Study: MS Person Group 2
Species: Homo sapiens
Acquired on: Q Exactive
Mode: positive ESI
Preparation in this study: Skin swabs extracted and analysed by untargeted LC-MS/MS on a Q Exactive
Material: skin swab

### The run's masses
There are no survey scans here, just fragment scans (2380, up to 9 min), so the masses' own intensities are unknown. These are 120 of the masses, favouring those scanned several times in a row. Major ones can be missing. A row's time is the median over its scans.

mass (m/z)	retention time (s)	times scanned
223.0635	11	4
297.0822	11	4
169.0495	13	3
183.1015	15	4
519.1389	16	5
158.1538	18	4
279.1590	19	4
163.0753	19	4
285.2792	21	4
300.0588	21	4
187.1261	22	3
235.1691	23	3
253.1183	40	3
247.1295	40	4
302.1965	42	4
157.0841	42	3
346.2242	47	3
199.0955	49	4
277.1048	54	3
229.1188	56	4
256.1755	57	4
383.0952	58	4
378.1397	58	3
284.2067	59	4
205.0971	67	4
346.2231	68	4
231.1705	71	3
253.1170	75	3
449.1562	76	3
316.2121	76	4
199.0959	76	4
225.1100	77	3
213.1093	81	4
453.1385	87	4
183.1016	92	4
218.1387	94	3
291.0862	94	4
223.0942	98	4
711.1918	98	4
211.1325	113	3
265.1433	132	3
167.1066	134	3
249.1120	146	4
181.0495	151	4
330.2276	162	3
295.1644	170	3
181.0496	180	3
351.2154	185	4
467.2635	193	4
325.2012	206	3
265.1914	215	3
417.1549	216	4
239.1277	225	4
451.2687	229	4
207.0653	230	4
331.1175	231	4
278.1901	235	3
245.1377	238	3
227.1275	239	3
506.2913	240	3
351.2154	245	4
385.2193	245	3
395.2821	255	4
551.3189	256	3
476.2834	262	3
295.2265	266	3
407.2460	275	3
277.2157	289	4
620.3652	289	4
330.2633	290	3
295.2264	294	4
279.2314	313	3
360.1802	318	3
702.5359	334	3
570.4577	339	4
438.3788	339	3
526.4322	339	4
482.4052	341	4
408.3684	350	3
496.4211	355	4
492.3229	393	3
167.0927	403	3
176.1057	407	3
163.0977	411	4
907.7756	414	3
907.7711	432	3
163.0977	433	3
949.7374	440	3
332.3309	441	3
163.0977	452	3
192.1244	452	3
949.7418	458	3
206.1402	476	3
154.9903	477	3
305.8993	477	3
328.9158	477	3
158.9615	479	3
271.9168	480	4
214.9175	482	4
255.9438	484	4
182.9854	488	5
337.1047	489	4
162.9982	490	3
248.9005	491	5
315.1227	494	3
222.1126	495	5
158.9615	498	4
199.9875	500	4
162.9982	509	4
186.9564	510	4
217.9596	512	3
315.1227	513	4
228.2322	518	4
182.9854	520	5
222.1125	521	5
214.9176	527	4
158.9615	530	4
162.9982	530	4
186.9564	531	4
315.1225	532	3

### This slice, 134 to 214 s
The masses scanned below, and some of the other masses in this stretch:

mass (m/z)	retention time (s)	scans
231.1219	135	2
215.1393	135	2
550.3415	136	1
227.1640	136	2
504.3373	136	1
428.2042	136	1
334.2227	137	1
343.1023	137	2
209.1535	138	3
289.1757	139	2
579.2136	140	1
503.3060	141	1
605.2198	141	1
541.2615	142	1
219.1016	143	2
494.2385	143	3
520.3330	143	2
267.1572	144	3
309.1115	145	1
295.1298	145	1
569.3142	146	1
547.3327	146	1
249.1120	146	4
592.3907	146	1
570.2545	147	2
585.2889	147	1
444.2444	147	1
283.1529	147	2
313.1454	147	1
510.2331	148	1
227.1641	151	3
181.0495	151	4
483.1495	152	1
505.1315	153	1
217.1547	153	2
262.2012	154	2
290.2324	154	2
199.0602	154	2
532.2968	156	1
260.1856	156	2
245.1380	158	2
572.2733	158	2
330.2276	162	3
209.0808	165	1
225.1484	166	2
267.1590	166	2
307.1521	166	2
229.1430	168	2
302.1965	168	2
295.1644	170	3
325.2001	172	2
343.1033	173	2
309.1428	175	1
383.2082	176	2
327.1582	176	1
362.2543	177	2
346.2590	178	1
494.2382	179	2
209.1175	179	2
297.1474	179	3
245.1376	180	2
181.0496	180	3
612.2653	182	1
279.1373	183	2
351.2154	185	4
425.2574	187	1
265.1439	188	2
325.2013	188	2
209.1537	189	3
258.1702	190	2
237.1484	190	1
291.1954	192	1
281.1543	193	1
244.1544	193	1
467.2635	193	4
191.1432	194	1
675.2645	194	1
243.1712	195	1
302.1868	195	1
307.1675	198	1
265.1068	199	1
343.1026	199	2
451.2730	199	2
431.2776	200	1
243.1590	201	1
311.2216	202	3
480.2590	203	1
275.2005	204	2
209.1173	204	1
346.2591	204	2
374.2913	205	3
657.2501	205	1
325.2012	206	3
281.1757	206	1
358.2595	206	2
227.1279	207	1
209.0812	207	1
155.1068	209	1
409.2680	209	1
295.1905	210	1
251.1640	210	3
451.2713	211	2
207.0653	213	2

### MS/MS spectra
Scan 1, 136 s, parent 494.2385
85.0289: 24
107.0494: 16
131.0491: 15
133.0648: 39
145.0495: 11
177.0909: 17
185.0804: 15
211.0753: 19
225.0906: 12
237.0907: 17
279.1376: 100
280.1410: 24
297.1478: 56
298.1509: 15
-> Ion C25H36NO9+, likely [M+NH4]+ of C25H32O9; structure open.
Fragment ions: 85.0289 C4H5O2+ | 107.0494 C7H7O+ | 131.0491 C9H7O+ | 133.0648 C9H9O+ | 145.0495 C6H9O4+ | 177.0909 C11H13O2+ | 185.0804 C9H13O4+ | 211.0753 C14H11O2+ | 225.0906 C15H13O2+ | 237.0907 C16H13O2+ | 297.1478 C19H21O3+ loss of C6H15NO6

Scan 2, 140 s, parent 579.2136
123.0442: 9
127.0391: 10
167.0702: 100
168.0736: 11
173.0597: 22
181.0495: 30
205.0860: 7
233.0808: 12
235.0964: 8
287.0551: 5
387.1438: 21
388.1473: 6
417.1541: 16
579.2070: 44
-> Small ions: 127.0391 C6H7O3+, 123.0442 C7H7O2+.

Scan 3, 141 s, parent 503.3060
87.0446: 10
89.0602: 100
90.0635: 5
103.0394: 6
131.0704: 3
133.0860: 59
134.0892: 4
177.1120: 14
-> Putatively undecaethylene glycol (C22H46O12, [M+H]+): OCCOCCOCCOCCOCCOCCOCCOCCOCCOCCOCCO No standard was run, so an isomer is possible.
Fragment ions: 87.0446 C4H7O2+ | 89.0602 C4H9O2+ (*CCOCCO) | 131.0704 C6H11O3+ | 133.0860 C6H13O3+ (*CCOCCOCCO) | 177.1120 C8H17O4+ (*CCOCCOCCOCCO)

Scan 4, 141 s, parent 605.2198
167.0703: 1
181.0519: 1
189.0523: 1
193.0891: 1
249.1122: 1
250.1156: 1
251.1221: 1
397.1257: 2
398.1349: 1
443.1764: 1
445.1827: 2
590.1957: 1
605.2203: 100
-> [M+Na]+ of C28H38O13; probably Lyoniresinol 9'-glucoside, COc1cc(C2c3c(cc(OC)c(O)c3OC)CC(CO)C2COC2OC(CO)C(O)C(O)C2O)cc(OC)c1O or a near isomer.
Fragment ions: 167.0703 C9H11O3+ | 189.0523 C9H10NaO3+ | 249.1122 C14H17O4+ | 397.1257 C20H22NaO7+ | 398.1349 C20H23NaO7+• | 443.1764 C17H31O13+ loss of C11H7Na | 445.1827 C22H30NaO8+ loss of C6H8O5 | 590.1957 C27H35NaO13+• | 605.2203 precursor

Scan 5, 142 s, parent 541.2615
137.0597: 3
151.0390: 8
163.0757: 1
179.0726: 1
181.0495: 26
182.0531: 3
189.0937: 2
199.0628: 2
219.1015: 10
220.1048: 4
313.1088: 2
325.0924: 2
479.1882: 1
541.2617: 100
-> Appears at about the same time as scan 3, and the two masses fit one molecule, C22H46O12, as [M+H]+ there and [M+K]+ here. [M+K]+ of C22H46O12, probably undecaethylene glycol, OCCOCCOCCOCCOCCOCCOCCOCCOCCOCCOCCO. Another ion of the same compound would help confirm this.
Fragment ions: 137.0597 C8H9O2+ | 151.0390 C8H7O3+ | 163.0757 C10H11O2+ | 181.0495 C9H9O4+ | 219.1015 C13H15O3+ | 479.1882 C19H36KO11+ | 541.2617 precursor

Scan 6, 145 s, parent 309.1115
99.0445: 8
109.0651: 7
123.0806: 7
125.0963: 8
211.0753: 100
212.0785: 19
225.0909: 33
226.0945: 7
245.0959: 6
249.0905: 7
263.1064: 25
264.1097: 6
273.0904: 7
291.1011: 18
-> Best ion formula, uncertain: C19H17O4+.
Structure candidates for C19H16O4 [M+H]+, most likely first: O=C1C=Cc2ccc(O)c(c2)-c2cc(ccc2O)CCC(=O)C1 (in silico): 7% | O=C1C=CC(=O)Cc2ccc(O)c(c2)-c2cc(ccc2O)CC1 (in silico): 4% | something else: 89%
Fragment ions: 99.0445 C5H7O2+ | 109.0651 C7H9O+ | 211.0753 C14H11O2+ loss of C5H6O2 | 225.0909 C15H13O2+ loss of C4H4O2 | 245.0959 C18H13O+ loss of CH2O2 + H2O | 249.0905 C17H13O2+ loss of C2H4O2 | 263.1064 C18H15O2+ loss of CH2O2 | 273.0904 C19H13O2+ loss of 2 H2O | 291.1011 C19H15O3+ loss of H2O

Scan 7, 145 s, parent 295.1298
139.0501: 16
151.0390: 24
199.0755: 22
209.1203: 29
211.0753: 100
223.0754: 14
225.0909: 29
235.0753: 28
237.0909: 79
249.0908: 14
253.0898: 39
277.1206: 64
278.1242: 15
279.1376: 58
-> Mass differences fit H2O to 277.1206. Small ions: 139.0501 C6H7N2O2+.

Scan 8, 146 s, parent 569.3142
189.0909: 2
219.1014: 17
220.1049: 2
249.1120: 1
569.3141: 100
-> [M+Na]+ of C24H50O13, probably dodecaethylene glycol, OCCOCCOCCOCCOCCOCCOCCOCCOCCOCCOCCOCCO. Another ion of the same compound would help confirm this.
Fragment ions: 189.0909 C12H13O2+ | 219.1014 C13H15O3+ | 249.1120 C14H17O4+ | 569.3141 precursor

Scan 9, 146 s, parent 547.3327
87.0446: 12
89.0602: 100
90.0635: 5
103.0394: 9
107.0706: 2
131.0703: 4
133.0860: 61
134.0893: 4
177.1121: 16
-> Comes out with scan 8, and the two masses fit one molecule, C24H50O13, as [M+Na]+ there and [M+H]+ here. [M+H]+ of C24H50O13, probably dodecaethylene glycol, OCCOCCOCCOCCOCCOCCOCCOCCOCCOCCOCCOCCO. Class: Organooxygen compounds.
Structure candidates for C24H50O13 [M+H]+, most likely first: dodecaethylene glycol, OCCOCCOCCOCCOCCOCCOCCOCCOCCOCCOCCOCCO: 83% | something else: 17%
Fragment ions: 87.0446 C4H7O2+ | 89.0602 C4H9O2+ (*CCOCCO) | 103.0394 C4H7O3+ | 133.0860 C6H13O3+ (*CCOCCOCCO) | 177.1121 C8H17O4+ (*CCOCCOCCOCCO)

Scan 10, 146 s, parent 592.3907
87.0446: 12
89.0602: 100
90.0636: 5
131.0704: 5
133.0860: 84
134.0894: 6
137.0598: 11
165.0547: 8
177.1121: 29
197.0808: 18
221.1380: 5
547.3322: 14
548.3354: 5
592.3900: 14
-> Ion C26H58NO13+, likely [M+NH4]+ of C26H54O13; structure open.
Structure candidates for C26H54O13 [M+NH4]+, most likely first: CCOCCOCCOCCOCCOCCOCCOCCOCCOCCOCCOCCOCCO: 43% | OCCOCCOCCOCCOCCOCCCCOCCOCCOCCOCCOCCOCCO: 5% | something else: 52%
Fragment ions: 87.0446 C4H7O2+ | 89.0602 C4H9O2+ | 131.0704 C6H11O3+ | 133.0860 C6H13O3+ | 137.0598 C8H9O2+ | 165.0547 C9H9O3+ | 177.1121 C8H17O4+ | 197.0808 C10H13O4+ | 221.1380 C10H21O5+ | 547.3322 C24H51O13+ loss of C2H7N | 592.3900 precursor

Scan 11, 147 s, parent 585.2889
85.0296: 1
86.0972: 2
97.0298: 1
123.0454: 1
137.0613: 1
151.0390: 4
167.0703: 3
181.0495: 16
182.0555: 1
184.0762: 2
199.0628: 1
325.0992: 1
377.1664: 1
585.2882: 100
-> Appears at about the same time as scan 8, and together they fit one molecule, C24H50O13, as [M+Na]+ there and [M+K]+ here. [M+K]+ of C24H50O13; best candidate, uncertain: dodecaethylene glycol, OCCOCCOCCOCCOCCOCCOCCOCCOCCOCCOCCOCCO. Another ion of the same compound would help confirm this.
Fragment ions: 151.0390 C8H7O3+ | 167.0703 C9H11O3+ | 181.0495 C9H9O4+ | 377.1664 C13H29O12+ | 585.2882 precursor

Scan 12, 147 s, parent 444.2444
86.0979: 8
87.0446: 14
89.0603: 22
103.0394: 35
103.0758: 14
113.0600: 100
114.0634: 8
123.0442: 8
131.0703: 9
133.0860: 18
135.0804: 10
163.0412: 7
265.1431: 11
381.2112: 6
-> Best ion formula, uncertain: C18H38NO11+.
Fragment ions: 87.0446 C4H7O2+ | 89.0603 C4H9O2+ | 103.0394 C4H7O3+ | 103.0758 C5H11O2+ | 113.0600 C6H9O2+ | 123.0442 C7H7O2+ | 131.0703 C6H11O3+ | 133.0860 C6H13O3+ | 135.0804 C9H11O+ | 265.1431 C15H21O4+ | 381.2112 C17H33O9+ loss of CH5NO2

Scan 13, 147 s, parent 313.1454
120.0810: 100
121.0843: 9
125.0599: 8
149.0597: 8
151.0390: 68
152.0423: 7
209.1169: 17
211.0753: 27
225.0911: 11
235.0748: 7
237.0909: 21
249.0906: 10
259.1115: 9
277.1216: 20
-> Small ions: 125.0599 C7H9O2+, 120.0810 C8H10N+. Commonly read as 120.0810 (phenylalanine immonium), though other structures fit.

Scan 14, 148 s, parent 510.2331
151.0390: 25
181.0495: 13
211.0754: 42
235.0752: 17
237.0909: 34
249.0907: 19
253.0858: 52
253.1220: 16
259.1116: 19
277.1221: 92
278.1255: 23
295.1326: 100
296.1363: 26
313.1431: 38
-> Ion C25H36NO10+, likely [M+NH4]+ of C25H32O10; structure open.
Fragment ions: 151.0390 C8H7O3+ | 181.0495 C9H9O4+ | 211.0754 C14H11O2+ | 235.0752 C16H11O2+ | 237.0909 C16H13O2+ | 249.0907 C17H13O2+ | 253.0858 C16H13O3+ | 253.1220 C17H17O2+ | 259.1116 C19H15O+ | 277.1221 C19H17O2+ | 313.1431 C19H21O4+ loss of C6H15NO6

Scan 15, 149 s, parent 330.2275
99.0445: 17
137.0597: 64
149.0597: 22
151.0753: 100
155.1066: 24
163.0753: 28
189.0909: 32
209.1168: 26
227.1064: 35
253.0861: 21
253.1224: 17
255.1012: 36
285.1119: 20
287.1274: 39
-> Best ion formula, uncertain: C17H32NO5+.
Fragment ions: 99.0445 C5H7O2+ | 137.0597 C8H9O2+ | 149.0597 C9H9O2+ | 151.0753 C9H11O2+ | 155.1066 C9H15O2+ loss of C8H17NO3 | 163.0753 C10H11O2+

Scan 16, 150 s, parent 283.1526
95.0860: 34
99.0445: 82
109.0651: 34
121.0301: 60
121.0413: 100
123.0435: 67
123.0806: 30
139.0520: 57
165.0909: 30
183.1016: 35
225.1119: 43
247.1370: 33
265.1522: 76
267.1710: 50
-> Small ions: 109.0651 C7H9O+, 99.0445 C5H7O2+, 95.0860 C7H11+.

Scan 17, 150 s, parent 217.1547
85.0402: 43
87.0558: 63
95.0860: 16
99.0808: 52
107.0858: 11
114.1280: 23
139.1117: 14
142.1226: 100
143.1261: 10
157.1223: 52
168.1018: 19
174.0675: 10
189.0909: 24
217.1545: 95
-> Best ion formula, uncertain: C10H21N2O3+.
Fragment ions: 85.0402 C3H5N2O+ loss of C7H16O2 | 87.0558 C3H7N2O+ loss of C7H14O2 | 95.0860 C7H11+ loss of C3H10N2O3 | 99.0808 C6H11O+ loss of C4H10N2O2 | 107.0858 C8H11+ | 114.1280 C7H16N+ loss of C3H5NO3 | 139.1117 C9H15O+ loss of CH6N2O2 | 142.1226 C8H16NO+ loss of C2H5NO2 | 157.1223 C9H17O2+ loss of CH4N2O | 168.1018 C9H14NO2+ | 217.1545 precursor

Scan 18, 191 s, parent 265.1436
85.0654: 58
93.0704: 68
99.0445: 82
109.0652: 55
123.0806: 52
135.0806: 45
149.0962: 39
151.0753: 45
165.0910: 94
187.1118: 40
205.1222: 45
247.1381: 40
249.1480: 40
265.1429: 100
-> Ion formula C15H21O4+; adduct and structure open.
Fragment ions: 85.0654 C5H9O+ loss of C10H12O3 | 93.0704 C7H9+ loss of C8H12O4 | 99.0445 C5H7O2+ loss of C10H14O2 | 109.0652 C7H9O+ loss of C8H12O3 | 135.0806 C9H11O+ loss of C6H10O3 | 149.0962 C10H13O+ loss of C5H8O3 | 151.0753 C9H11O2+ loss of C6H10O2 | 165.0910 C10H13O2+ loss of C5H8O2 | 187.1118 C13H15O+ loss of C2H6O3 | 205.1222 C13H17O2+ loss of C2H4O2 | 265.1429 precursor

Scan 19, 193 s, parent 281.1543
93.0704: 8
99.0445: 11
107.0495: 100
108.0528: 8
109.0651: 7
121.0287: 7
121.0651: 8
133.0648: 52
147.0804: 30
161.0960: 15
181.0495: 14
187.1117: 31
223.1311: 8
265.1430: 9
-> Ion formula C19H21O2+; adduct and structure open.
Fragment ions: 93.0704 C7H9+ loss of C12H12O2 | 99.0445 C5H7O2+ loss of C14H14 | 107.0495 C7H7O+ loss of C12H14O | 109.0651 C7H9O+ loss of C12H12O | 121.0287 C7H5O2+ loss of C12H16 | 121.0651 C8H9O+ loss of C11H12O | 133.0648 C9H9O+ loss of C10H12O | 147.0804 C10H11O+ loss of C9H10O | 161.0960 C11H13O+ loss of C8H8O | 187.1117 C13H15O+ loss of C6H6O

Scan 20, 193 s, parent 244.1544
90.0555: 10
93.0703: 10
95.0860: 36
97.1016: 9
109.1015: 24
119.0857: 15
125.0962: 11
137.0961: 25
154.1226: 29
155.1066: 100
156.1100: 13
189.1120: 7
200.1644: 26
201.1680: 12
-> Ion formula C12H22NO4+; adduct and structure open.
Fragment ions: 90.0555 C3H8NO2+ loss of C9H14O2 | 93.0703 C7H9+ loss of C5H13NO4 | 95.0860 C7H11+ loss of C5H11NO4 | 97.1016 C7H13+ loss of C5H9NO4 | 109.1015 C8H13+ loss of C4H9NO4 | 119.0857 C9H11+ | 137.0961 C9H13O+ loss of C3H9NO3 | 154.1226 C9H16NO+ loss of C3H6O3 | 155.1066 C9H15O2+ loss of C3H7NO2 | 189.1120 C9H17O4+ loss of C3H5N | 200.1644 C11H22NO2+ loss of CO2

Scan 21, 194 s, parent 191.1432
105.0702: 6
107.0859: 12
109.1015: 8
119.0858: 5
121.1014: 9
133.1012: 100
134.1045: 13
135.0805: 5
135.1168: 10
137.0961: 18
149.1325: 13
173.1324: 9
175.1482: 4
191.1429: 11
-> Ion formula C13H19O+; adduct and structure open.
Fragment ions: 105.0702 C8H9+ loss of C5H10O | 107.0859 C8H11+ loss of C5H8O | 109.1015 C8H13+ loss of C5H6O | 119.0858 C9H11+ loss of C4H8O | 121.1014 C9H13+ loss of C4H6O | 133.1012 C10H13+ loss of C3H6O | 135.0805 C9H11O+ loss of C4H8 | 135.1168 C10H15+ loss of C3H4O | 137.0961 C9H13O+ loss of C4H6 | 149.1325 C11H17+ loss of C2H2O | 173.1324 C13H17+ loss of H2O | 191.1429 precursor

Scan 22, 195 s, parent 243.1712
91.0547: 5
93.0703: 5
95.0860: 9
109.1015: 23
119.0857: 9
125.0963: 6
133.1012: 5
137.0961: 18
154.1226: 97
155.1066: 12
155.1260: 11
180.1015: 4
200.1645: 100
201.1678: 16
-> Ion C12H23N2O3+, likely [M+H]+ of C12H22N2O3; structure open.
Fragment ions: 91.0547 C7H7+ | 93.0703 C7H9+ loss of C5H14N2O3 | 95.0860 C7H11+ loss of C5H12N2O3 | 109.1015 C8H13+ loss of C4H10N2O3 | 119.0857 C9H11+ | 133.1012 C10H13+ | 137.0961 C9H13O+ loss of C3H10N2O2 | 154.1226 C9H16NO+ loss of C3H7NO2 | 155.1066 C9H15O2+ loss of C3H8N2O | 180.1015 C10H14NO2+ | 200.1645 C11H22NO2+ loss of HNCO

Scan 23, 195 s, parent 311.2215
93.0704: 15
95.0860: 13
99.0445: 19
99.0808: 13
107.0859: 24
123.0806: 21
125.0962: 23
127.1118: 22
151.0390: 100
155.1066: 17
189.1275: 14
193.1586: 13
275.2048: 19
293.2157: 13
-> Ion formula C18H31O4+; adduct and structure open.
Fragment ions: 93.0704 C7H9+ | 95.0860 C7H11+ | 99.0445 C5H7O2+ | 99.0808 C6H11O+ | 107.0859 C8H11+ | 127.1118 C8H15O+ loss of C10H16O3 | 151.0390 C8H7O3+ | 155.1066 C9H15O2+ loss of C9H16O2 | 193.1586 C13H21O+ loss of C5H10O3

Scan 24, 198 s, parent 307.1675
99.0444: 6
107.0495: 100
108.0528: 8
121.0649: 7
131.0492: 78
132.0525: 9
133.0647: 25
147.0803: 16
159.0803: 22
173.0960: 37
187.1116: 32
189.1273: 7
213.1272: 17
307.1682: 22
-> Ion formula C21H23O2+; adduct and structure open.
Fragment ions: 99.0444 C5H7O2+ | 107.0495 C7H7O+ | 121.0649 C8H9O+ loss of C13H14O | 131.0492 C9H7O+ loss of C12H16O | 133.0647 C9H9O+ loss of C12H14O | 147.0803 C10H11O+ loss of C11H12O | 159.0803 C11H11O+ loss of C10H12O | 173.0960 C12H13O+ loss of C9H10O | 187.1116 C13H15O+ loss of C8H8O | 189.1273 C13H17O+ loss of C8H6O | 213.1272 C15H17O+ loss of C6H6O | 307.1682 precursor

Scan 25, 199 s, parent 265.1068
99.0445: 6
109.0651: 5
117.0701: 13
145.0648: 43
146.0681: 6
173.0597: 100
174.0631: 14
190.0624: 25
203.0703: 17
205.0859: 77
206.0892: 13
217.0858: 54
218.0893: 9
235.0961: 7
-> Ion formula C14H17O5+; adduct and structure open.
Fragment ions: 99.0445 C5H7O2+ loss of C9H10O3 | 109.0651 C7H9O+ loss of C7H8O4 | 117.0701 C9H9+ loss of C5H8O5 | 145.0648 C10H9O+ loss of C4H8O4 | 173.0597 C11H9O2+ loss of C3H8O3 | 190.0624 C11H10O3+• | 203.0703 C12H11O3+ loss of C2H6O2 | 205.0859 C12H13O3+ loss of C2H4O2 | 217.0858 C13H13O3+ loss of CH4O2 | 235.0961 C13H15O4+ loss of CH2O

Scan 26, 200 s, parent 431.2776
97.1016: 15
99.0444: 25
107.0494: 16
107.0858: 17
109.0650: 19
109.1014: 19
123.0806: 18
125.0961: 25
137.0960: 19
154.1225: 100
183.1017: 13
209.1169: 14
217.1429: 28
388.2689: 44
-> Small ions: 109.1014 C8H13+, 109.0650 C7H9O+, 107.0858 C8H11+, 107.0494 C7H7O+, 99.0444 C5H7O2+, 97.1016 C7H13+.

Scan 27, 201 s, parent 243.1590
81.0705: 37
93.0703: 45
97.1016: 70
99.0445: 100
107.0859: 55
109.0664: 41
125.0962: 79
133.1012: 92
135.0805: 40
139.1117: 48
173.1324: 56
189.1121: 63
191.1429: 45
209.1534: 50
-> Ion C13H23O4+, likely [M+H]+ of C13H22O4; structure open.
Fragment ions: 81.0705 C6H9+ loss of C7H14O4 | 93.0703 C7H9+ loss of C6H14O4 | 97.1016 C7H13+ loss of C6H10O4 | 99.0445 C5H7O2+ loss of C8H16O2 | 107.0859 C8H11+ loss of C5H12O4 | 133.1012 C10H13+ | 139.1117 C9H15O+ loss of C4H8O3 | 189.1121 C9H17O4+ loss of C4H6

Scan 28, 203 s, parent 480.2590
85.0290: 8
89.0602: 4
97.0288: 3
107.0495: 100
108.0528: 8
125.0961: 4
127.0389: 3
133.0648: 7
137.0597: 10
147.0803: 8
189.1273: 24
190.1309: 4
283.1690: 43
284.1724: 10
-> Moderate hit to 2-[1,7-bis(4-hydroxyphenyl)heptan-3-yloxy]-6-(hydroxymethyl)oxane-3,4,5-triol, OCC1OC(OC(CCCCc2ccc(O)cc2)CCc2ccc(O)cc2)C(O)C(O)C1O; C25H34O8 as [M+NH4]+. The formula is firmer than the structure.
Fragment ions: 85.0290 C4H5O2+ | 97.0288 C5H5O2+ | 107.0495 C7H7O+ | 127.0389 C6H7O3+ | 133.0648 C9H9O+ | 147.0803 C10H11O+ | 189.1273 C13H17O+ | 283.1690 C19H23O2+ loss of C6H15NO6

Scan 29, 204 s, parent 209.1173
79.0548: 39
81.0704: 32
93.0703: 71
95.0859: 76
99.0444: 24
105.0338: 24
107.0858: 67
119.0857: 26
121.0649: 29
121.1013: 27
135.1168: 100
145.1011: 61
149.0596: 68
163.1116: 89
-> Ion formula C12H17O3+; adduct and structure open.
Fragment ions: 79.0548 C6H7+ loss of C6H10O3 | 81.0704 C6H9+ loss of C6H8O3 | 93.0703 C7H9+ loss of C5H8O3 | 95.0859 C7H11+ loss of C5H6O3 | 99.0444 C5H7O2+ loss of C7H10O | 105.0338 C7H5O+ loss of C5H12O2 | 107.0858 C8H11+ loss of C4H6O3 | 119.0857 C9H11+ loss of C3H6O3 | 121.0649 C8H9O+ loss of C4H8O2 | 121.1013 C9H13+ loss of C3H4O3 | 135.1168 C10H15+ loss of C2H2O3 | 145.1011 C11H13+ loss of CH2O2 + H2O | 149.0596 C9H9O2+ loss of C3H8O | 163.1116 C11H15O+ loss of CH2O2

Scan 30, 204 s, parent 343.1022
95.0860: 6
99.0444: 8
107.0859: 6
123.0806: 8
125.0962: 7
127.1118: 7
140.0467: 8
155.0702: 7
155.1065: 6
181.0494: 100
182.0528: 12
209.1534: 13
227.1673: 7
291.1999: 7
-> Best ion formula, uncertain: C15H19O9+.
Fragment ions: 95.0860 C7H11+ | 99.0444 C5H7O2+ | 107.0859 C8H11+ | 127.1118 C8H15O+ | 155.0702 C8H11O3+ loss of C7H8O6 | 155.1065 C9H15O2+ loss of C6H4O7 | 181.0494 C9H9O4+ loss of C6H10O5

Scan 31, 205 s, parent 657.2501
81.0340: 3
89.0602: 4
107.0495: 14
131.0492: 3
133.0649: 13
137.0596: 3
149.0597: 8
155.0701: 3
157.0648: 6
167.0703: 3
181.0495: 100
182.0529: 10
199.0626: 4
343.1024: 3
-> Level 3: related to the [M+H]+ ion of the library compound, O=C(CCc1ccc(O)cc1)CC(CCc1ccc(O)cc1)OC1OC(COC(=O)C=Cc2ccc(O)cc2)C(O)C(O)C1O, with +H2O2 (+34.0055 Da). (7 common, 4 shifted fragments) Likely C34H40O13, observed as [M+H]+. Probably two hydroxyls across a double bond; the site is not known. Treat the relationship as a lead only.
Fragment ions: 81.0340 C5H5O+ | 107.0495 C7H7O+ | 131.0492 C9H7O+ | 133.0649 C9H9O+ | 149.0597 C9H9O2+ | 157.0648 C11H9O+ | 167.0703 C9H11O3+ | 181.0495 C9H9O4+

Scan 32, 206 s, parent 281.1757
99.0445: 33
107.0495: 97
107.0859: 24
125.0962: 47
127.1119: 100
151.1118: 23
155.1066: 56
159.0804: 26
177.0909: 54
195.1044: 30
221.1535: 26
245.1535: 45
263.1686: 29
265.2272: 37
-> Ion C16H25O4+, likely [M+H]+ of C16H24O4; structure open.
Fragment ions: 99.0445 C5H7O2+ loss of C11H18O2 | 107.0495 C7H7O+ loss of C9H18O3 | 107.0859 C8H11+ loss of C8H14O4 | 127.1119 C8H15O+ loss of C8H10O3 | 151.1118 C10H15O+ loss of C6H10O3 | 155.1066 C9H15O2+ loss of C7H10O2 | 177.0909 C11H13O2+ loss of C5H12O2 | 221.1535 C14H21O2+ loss of C2H4O2 | 245.1535 C16H21O2+ loss of 2 H2O

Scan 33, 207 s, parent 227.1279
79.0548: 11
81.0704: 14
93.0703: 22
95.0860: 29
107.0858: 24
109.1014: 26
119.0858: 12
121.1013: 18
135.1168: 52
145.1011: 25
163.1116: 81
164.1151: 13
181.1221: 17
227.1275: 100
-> Ion formula C12H19O4+; adduct and structure open.
Fragment ions: 79.0548 C6H7+ loss of C6H12O4 | 81.0704 C6H9+ loss of C6H10O4 | 93.0703 C7H9+ loss of C5H10O4 | 95.0860 C7H11+ loss of C5H8O4 | 107.0858 C8H11+ loss of C4H8O4 | 109.1014 C8H13+ loss of C4H6O4 | 119.0858 C9H11+ loss of C3H8O4 | 121.1013 C9H13+ loss of C3H6O4 | 135.1168 C10H15+ loss of C2H4O4 | 145.1011 C11H13+ | 163.1116 C11H15O+ loss of CH2O2 + H2O | 181.1221 C11H17O2+ loss of CH2O2 | 227.1275 precursor

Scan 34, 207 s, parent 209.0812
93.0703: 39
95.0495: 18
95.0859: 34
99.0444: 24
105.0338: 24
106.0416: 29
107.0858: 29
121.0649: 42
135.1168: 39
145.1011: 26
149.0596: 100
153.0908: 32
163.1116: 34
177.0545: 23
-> Ion formula C11H13O4+; adduct and structure open.
Fragment ions: 93.0703 C7H9+ loss of C4H4O4 | 95.0495 C6H7O+ loss of C5H6O3 | 95.0859 C7H11+ loss of C4H2O4 | 99.0444 C5H7O2+ loss of C6H6O2 | 105.0338 C7H5O+ loss of C4H8O3 | 106.0416 C7H6O+• | 107.0858 C8H11+ loss of C3H2O4 | 121.0649 C8H9O+ loss of C3H4O3 | 149.0596 C9H9O2+ loss of C2H4O2 | 153.0908 C9H13O2+ loss of C2O2 | 177.0545 C10H9O3+ loss of CH4O

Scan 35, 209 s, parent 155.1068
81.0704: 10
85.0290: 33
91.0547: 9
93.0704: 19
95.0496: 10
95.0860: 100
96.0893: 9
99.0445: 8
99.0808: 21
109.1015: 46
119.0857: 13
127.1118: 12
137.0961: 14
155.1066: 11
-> Ion formula C9H15O2+; adduct and structure open.
Fragment ions: 81.0704 C6H9+ loss of C3H6O2 | 85.0290 C4H5O2+ loss of C5H10 | 91.0547 C7H7+ | 93.0704 C7H9+ loss of C2H6O2 | 95.0496 C6H7O+ loss of C3H8O | 95.0860 C7H11+ loss of C2H4O2 | 99.0445 C5H7O2+ loss of C4H8 | 99.0808 C6H11O+ loss of C3H4O | 109.1015 C8H13+ loss of CH2O2 | 119.0857 C9H11+ loss of 2 H2O | 127.1118 C8H15O+ loss of CO | 137.0961 C9H13O+ loss of H2O | 155.1066 precursor

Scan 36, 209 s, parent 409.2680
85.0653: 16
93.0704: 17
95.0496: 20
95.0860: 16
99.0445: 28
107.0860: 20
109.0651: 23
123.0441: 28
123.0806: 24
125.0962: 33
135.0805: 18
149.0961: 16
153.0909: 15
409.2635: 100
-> Small ions: 135.0805 C9H11O+, 123.0441 C7H7O2+, 109.0651 C7H9O+, 107.0860 C8H11+, 99.0445 C5H7O2+, 95.0860 C7H11+, 95.0496 C6H7O+, 93.0704 C7H9+, 85.0653 C5H9O+. Ranked ion formulas (unconfirmed): C22H37N2O5+, score 0.20.

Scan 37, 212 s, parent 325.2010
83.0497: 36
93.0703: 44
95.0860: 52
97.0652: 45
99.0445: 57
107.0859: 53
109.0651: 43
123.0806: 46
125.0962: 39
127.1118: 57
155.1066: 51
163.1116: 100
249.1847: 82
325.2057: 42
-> Ion formula C18H29O5+; adduct and structure open.
Fragment ions: 83.0497 C5H7O+ | 93.0703 C7H9+ | 95.0860 C7H11+ | 97.0652 C6H9O+ | 99.0445 C5H7O2+ | 107.0859 C8H11+ | 109.0651 C7H9O+ | 127.1118 C8H15O+ loss of C10H14O4 | 155.1066 C9H15O2+ loss of C9H14O3 | 163.1116 C11H15O+ loss of C7H14O4 | 249.1847 C16H25O2+ loss of C2H4O3

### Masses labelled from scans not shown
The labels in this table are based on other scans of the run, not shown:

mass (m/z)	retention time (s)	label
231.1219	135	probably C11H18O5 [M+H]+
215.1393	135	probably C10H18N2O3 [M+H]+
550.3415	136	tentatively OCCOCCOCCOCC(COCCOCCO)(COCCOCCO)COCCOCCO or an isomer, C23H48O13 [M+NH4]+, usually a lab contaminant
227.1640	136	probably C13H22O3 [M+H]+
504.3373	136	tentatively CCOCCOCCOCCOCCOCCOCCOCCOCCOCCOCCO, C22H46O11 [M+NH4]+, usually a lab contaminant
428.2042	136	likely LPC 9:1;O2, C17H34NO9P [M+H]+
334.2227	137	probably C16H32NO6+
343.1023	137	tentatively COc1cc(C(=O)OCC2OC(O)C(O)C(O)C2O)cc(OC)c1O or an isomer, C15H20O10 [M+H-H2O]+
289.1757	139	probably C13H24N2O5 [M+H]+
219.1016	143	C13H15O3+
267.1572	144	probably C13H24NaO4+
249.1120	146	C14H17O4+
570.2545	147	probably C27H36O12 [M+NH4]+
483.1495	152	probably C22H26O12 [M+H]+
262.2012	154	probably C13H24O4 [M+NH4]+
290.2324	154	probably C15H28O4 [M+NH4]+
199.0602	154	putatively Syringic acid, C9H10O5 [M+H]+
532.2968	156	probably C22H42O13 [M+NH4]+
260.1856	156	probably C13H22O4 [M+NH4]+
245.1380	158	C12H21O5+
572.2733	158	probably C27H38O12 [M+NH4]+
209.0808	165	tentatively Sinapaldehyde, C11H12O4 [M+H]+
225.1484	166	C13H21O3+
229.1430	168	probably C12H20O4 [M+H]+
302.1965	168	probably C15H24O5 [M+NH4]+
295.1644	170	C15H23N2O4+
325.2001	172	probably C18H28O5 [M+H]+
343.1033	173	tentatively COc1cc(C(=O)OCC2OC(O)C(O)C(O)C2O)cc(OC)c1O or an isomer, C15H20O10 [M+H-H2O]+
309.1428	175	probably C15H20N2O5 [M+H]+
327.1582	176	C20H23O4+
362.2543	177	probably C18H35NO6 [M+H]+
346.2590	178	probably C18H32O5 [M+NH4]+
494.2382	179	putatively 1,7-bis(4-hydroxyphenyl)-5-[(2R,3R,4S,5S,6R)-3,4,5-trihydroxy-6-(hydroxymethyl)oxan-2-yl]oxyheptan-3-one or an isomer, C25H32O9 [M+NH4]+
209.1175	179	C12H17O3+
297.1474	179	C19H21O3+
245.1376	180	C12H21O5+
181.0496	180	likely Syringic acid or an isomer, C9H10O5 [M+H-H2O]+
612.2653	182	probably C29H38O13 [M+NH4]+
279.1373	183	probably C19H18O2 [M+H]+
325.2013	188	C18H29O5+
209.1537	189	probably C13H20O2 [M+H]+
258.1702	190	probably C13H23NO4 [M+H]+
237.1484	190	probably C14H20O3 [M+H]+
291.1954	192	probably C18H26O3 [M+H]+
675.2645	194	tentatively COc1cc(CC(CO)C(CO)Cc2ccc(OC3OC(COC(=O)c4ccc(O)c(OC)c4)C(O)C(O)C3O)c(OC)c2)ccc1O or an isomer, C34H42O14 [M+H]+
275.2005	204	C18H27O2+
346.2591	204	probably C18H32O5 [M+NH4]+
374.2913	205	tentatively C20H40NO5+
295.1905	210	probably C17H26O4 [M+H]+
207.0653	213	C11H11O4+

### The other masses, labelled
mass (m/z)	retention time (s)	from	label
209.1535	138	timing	probably [M+H-H2O]+ of the molecule that gives 227.1640 (C13H22O3)
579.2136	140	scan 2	unlabelled
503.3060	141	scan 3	putatively undecaethylene glycol, C22H46O12 [M+H]+, usually a lab contaminant
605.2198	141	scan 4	likely Lyoniresinol 9'-glucoside or an isomer, C28H38O13 [M+Na]+
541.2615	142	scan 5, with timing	probably [M+K]+ of the molecule that gives 503.3060 (putatively undecaethylene glycol), usually a lab contaminant
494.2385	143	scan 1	probably C25H32O9 [M+NH4]+
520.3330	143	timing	probably [M+NH4]+ of the molecule that gives 503.3060 (putatively undecaethylene glycol), usually a lab contaminant
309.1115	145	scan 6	tentatively C19H17O4+
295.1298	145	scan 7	unlabelled
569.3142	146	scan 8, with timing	probably [M+Na]+ of the molecule that gives 547.3327 (likely dodecaethylene glycol), usually a lab contaminant
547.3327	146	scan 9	likely dodecaethylene glycol, C24H50O13 [M+H]+, usually a lab contaminant
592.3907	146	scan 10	probably C26H54O13 [M+NH4]+, in a PEG-type series, so probably a contaminant
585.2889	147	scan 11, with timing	probably [M+K]+ of the molecule that gives 547.3327 (likely dodecaethylene glycol), usually a lab contaminant
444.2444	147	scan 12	tentatively C18H38NO11+
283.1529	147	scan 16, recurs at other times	unlabelled (perhaps background, or a peak's tail)
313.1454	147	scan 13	unlabelled
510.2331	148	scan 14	probably C25H32O10 [M+NH4]+
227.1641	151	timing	probably [M+H-H2O]+ of the molecule that gives 262.2012 (C13H24O4)
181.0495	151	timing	probably [M+H-H2O]+ of the molecule that gives 199.0602 (putatively Syringic acid)
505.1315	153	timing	probably [M+Na]+ of the molecule that gives 483.1495 (C22H26O12)
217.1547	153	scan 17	tentatively C10H21N2O3+
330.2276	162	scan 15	tentatively C17H32NO5+
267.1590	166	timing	probably [M+H-H2O]+ of the molecule that gives 302.1965 (C15H24O5)
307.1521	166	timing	probably [M+Na]+ of the molecule that gives 302.1965 (C15H24O5)
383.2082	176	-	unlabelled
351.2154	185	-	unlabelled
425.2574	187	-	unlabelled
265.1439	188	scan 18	C15H21O4+
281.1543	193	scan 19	C19H21O2+
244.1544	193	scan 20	C12H22NO4+
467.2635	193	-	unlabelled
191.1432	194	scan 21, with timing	probably [M+H-H2O]+ of the molecule that gives 209.1537 (C13H20O2)
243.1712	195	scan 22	probably C12H22N2O3 [M+H]+
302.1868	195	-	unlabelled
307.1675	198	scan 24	C21H23O2+
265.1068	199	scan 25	C14H17O5+
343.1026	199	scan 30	tentatively C15H19O9+
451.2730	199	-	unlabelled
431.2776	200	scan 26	unlabelled
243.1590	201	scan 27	probably C13H22O4 [M+H]+
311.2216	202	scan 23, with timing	probably [M+H-H2O]+ of the molecule that gives 346.2591 (C18H32O5)
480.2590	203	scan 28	tentatively 2-[1,7-bis(4-hydroxyphenyl)heptan-3-yloxy]-6-(hydroxymethyl)oxane-3,4,5-triol or an isomer, C25H34O8 [M+NH4]+
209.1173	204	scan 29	C12H17O3+
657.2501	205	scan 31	probably C34H40O13 [M+H]+
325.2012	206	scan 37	C18H29O5+
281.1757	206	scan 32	probably C16H24O4 [M+H]+
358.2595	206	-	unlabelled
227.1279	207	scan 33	C12H19O4+
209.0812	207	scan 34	C11H13O4+
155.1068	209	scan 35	C9H15O2+
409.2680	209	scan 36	unlabelled
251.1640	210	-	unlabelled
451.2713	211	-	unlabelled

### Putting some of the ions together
- At 136 s, 2 masses probably come from one molecule, C13H22O3: 227.1640 [M+H]+ and 209.1535 [M+H-H2O]+.
- At 141 s, 3 masses probably come from one molecule, putatively undecaethylene glycol (C22H46O12), usually a lab contaminant: 503.3060 [M+H]+, 520.3330 [M+NH4]+ and 541.2615 [M+K]+.
- At 146 s, 3 masses probably come from one molecule, likely dodecaethylene glycol (C24H50O13), usually a lab contaminant: 547.3327 [M+H]+, 569.3142 [M+Na]+ and 585.2889 [M+K]+.
- At 152 s, 2 masses probably come from one molecule, C22H26O12: 483.1495 [M+H]+ and 505.1315 [M+Na]+.
- At 154 s, 2 masses probably come from one molecule, C13H24O4: 262.2012 [M+NH4]+ and 227.1641 [M+H-H2O]+.
- At 154 s, 2 masses probably come from one molecule, putatively Syringic acid (C9H10O5): 199.0602 [M+H]+ and 181.0495 [M+H-H2O]+.
- At 168 s, 3 masses probably come from one molecule, C15H24O5: 302.1965 [M+NH4]+, 307.1521 [M+Na]+ and 267.1590 [M+H-H2O]+.
- At 189 s, 2 masses probably come from one molecule, C13H20O2: 209.1537 [M+H]+ and 191.1432 [M+H-H2O]+.
- At 204 s, 2 masses probably come from one molecule, C18H32O5: 346.2591 [M+NH4]+ and 311.2216 [M+H-H2O]+.